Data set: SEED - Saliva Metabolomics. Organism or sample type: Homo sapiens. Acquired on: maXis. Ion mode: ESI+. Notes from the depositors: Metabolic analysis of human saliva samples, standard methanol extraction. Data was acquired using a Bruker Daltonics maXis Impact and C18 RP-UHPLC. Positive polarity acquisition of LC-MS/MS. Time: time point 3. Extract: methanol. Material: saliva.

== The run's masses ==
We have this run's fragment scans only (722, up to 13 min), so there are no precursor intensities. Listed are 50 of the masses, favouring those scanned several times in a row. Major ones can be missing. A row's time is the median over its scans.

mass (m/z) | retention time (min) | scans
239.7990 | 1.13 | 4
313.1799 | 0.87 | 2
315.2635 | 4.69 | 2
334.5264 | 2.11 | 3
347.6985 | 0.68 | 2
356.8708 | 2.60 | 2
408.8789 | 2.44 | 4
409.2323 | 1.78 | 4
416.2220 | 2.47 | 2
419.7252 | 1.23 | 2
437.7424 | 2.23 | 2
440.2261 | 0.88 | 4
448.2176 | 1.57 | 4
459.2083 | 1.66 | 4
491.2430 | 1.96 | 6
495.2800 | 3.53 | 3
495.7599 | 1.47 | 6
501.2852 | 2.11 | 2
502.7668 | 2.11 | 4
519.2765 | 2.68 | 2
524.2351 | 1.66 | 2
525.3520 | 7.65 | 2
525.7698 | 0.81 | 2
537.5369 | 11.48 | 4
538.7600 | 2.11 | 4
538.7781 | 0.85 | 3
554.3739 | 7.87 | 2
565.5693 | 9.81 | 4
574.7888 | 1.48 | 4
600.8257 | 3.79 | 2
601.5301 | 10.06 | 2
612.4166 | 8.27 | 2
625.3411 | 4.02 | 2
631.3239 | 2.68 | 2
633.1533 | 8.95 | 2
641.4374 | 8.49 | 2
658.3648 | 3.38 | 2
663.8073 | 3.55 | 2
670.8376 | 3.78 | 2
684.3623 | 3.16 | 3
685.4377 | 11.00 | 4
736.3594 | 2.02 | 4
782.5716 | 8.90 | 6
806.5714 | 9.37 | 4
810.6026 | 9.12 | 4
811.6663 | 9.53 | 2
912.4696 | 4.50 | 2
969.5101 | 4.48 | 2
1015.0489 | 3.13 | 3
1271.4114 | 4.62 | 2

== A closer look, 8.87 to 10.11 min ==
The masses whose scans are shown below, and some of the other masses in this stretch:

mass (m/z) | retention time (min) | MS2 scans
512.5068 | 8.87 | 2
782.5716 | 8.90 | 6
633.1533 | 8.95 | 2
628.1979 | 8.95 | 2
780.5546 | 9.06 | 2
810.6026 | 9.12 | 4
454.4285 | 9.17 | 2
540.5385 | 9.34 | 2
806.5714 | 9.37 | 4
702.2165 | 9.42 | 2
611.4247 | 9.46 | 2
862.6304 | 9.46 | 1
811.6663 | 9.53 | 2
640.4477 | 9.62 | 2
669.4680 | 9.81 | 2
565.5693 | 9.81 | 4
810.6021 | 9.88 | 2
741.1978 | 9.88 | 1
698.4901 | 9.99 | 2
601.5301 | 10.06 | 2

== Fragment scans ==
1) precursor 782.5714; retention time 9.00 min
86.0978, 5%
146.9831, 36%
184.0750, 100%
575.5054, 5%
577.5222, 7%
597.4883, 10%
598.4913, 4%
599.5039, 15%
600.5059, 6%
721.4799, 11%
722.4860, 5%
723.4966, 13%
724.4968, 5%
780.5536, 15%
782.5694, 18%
Best ion formula, uncertain: C44H81NO8P+. Estimated probability 0.70. Class: Glycerophospholipids.
Annotated peaks:
  m/z 86.0978 C5H12N+
  m/z 184.0750 C5H15NO4P+
  m/z 575.5054 C37H67O4+
  m/z 577.5222 C37H69O4+
  m/z 599.5039 C39H67O4+
  m/z 723.4966 C41H72O8P+ (loss of C3H9N)
  m/z 724.4968 C40H71NO8P+ (loss of C4H10)
  m/z 782.5694 C44H81NO8P+ precursor

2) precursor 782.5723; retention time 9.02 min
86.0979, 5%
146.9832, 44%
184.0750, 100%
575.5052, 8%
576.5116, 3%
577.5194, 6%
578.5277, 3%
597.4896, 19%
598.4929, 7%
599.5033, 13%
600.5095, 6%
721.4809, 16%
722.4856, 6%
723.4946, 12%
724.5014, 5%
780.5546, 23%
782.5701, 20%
Best ion formula, uncertain: C42H82NNaO8P+. Estimated probability 0.86.
Annotated peaks:
  m/z 86.0979 C5H12N+
  m/z 146.9832 C2H5NaO4P+
  m/z 723.4946 C39H73NaO8P+ (loss of C3H9N)
  m/z 782.5701 C42H82NNaO8P+ precursor

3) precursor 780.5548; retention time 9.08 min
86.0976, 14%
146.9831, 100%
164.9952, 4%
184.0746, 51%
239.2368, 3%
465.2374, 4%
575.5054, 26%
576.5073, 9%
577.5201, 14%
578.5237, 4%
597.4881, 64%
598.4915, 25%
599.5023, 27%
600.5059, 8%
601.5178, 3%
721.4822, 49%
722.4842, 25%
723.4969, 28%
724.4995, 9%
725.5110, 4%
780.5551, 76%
Tentatively the lipid PC 34:2 (C42H80NO8P, [M+Na]+). Estimated probability 0.60.
Annotated peaks:
  m/z 86.0976 C5H12N+
  m/z 146.9831 C2H5NaO4P+
  m/z 721.4822 C39H71NaO8P+ (loss of C3H9N)
  m/z 722.4842 C39H72NaO8P+•
  m/z 723.4969 C39H73NaO8P+ (loss of C3H7N)
  m/z 780.5551 C42H80NNaO8P+ precursor

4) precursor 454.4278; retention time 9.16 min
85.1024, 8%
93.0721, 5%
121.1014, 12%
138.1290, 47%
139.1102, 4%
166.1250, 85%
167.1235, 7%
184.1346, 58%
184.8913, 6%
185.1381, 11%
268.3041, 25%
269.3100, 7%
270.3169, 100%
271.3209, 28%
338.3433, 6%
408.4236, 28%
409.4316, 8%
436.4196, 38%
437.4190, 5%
Tentatively 10-(octadecylamino)-10-oxodecanoic acid, CCCCCCCCCCCCCCCCCCNC(=O)CCCCCCCCC(=O)O or a related isomer (C28H55NO3, [M+H]+). Estimated probability 0.69.
Annotated peaks:
  m/z 85.1024 C6H13+
  m/z 121.1014 C9H13+
  m/z 138.1290 C9H16N+
  m/z 184.1346 C10H18NO2+
  m/z 270.3169 C18H40N+
  m/z 338.3433 C22H44NO+
  m/z 408.4236 C27H54NO+ (loss of CH2O2)
  m/z 436.4196 C28H54NO2+ (loss of H2O)

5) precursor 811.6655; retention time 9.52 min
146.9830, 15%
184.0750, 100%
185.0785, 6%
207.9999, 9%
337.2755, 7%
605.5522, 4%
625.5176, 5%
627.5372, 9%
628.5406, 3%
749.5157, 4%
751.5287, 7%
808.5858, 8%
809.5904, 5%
Best ion formula, uncertain: C45H93N2NaO6P+. Another ion of the same compound would help confirm this. Estimated probability 0.75.
Annotated peaks:
  m/z 146.9830 C2H5NaO4P+
  m/z 207.9999 C3H8NNaO6P+

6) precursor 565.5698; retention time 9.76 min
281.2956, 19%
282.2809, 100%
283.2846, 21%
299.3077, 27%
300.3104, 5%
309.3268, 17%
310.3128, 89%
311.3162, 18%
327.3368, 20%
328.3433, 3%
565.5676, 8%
[M+H]+ of C36H72N2O2; probably N-[2-(hexadecanoylamino)ethyl]octadecanamide, CCCCCCCCCCCCCCCCCC(=O)NCCNC(=O)CCCCCCCCCCCCCCC or a near isomer. Estimated probability 0.73.
Annotated peaks:
  m/z 281.2956 C18H37N2+
  m/z 282.2809 C18H36NO+
  m/z 299.3077 C18H39N2O+
  m/z 309.3268 C20H41N2+
  m/z 310.3128 C20H40NO+
  m/z 327.3368 C20H43N2O+
  m/z 565.5676 C36H73N2O2+ precursor

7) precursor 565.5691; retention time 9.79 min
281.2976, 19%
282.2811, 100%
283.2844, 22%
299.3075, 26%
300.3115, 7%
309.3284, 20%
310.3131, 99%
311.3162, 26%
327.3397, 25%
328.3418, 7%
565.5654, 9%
[M+H]+ of C36H72N2O2; probably N-[2-(hexadecanoylamino)ethyl]octadecanamide, CCCCCCCCCCCCCCCCCC(=O)NCCNC(=O)CCCCCCCCCCCCCCC or a near isomer. Estimated probability 0.73.
Annotated peaks:
  m/z 281.2976 C18H37N2+
  m/z 282.2811 C18H36NO+
  m/z 299.3075 C18H39N2O+
  m/z 309.3284 C20H41N2+
  m/z 310.3131 C20H40NO+
  m/z 327.3397 C20H43N2O+
  m/z 565.5654 C36H73N2O2+ precursor

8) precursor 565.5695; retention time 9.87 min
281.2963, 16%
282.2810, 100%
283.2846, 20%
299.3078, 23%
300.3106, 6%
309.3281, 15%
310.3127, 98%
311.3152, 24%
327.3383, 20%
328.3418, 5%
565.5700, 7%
[M+H]+ of C36H72N2O2; probably N-[2-(hexadecanoylamino)ethyl]octadecanamide, CCCCCCCCCCCCCCCCCC(=O)NCCNC(=O)CCCCCCCCCCCCCCC or a near isomer. Estimated probability 0.73.
Annotated peaks:
  m/z 281.2963 C18H37N2+
  m/z 282.2810 C18H36NO+
  m/z 299.3078 C18H39N2O+
  m/z 309.3281 C20H41N2+
  m/z 310.3127 C20H40NO+
  m/z 327.3383 C20H43N2O+
  m/z 565.5700 C36H73N2O2+ precursor

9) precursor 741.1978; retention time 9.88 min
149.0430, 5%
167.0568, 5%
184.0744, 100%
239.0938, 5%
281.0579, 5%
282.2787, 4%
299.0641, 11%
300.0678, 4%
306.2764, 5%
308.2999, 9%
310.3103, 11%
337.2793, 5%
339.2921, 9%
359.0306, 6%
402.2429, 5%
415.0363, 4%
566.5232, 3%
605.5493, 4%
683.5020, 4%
Likely siloxane background ion. A better scan would help confirm this. Estimated probability 0.93.

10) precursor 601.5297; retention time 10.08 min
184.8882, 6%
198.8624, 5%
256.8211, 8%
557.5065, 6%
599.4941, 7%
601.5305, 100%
Likely inorganic or metal-containing ion. A better scan would help confirm this. Estimated probability 0.78.

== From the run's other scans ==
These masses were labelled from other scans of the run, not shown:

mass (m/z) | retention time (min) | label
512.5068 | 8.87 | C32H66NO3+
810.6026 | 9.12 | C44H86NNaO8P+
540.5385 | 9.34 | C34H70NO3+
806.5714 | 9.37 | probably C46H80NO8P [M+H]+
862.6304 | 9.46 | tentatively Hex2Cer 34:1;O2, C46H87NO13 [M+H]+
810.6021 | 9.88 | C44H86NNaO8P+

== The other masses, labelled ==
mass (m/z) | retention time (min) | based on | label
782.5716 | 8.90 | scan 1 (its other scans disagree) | tentatively C44H81NO8P+
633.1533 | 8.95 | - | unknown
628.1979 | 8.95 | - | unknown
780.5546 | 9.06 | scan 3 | tentatively PC 34:2, C42H80NO8P [M+Na]+
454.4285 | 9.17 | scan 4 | tentatively 10-(octadecylamino)-10-oxodecanoic acid or an isomer, C28H55NO3 [M+H]+, usually a lab contaminant
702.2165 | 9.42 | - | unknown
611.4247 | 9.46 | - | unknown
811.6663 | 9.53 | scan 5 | tentatively C45H93N2NaO6P+
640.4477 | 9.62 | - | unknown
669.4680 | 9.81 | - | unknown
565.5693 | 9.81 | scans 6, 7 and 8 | likely N-[2-(hexadecanoylamino)ethyl]octadecanamide or an isomer, C36H72N2O2 [M+H]+, usually a lab contaminant
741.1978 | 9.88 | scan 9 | probably a siloxane background ion
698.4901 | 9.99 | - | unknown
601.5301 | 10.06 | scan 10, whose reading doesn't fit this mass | unknown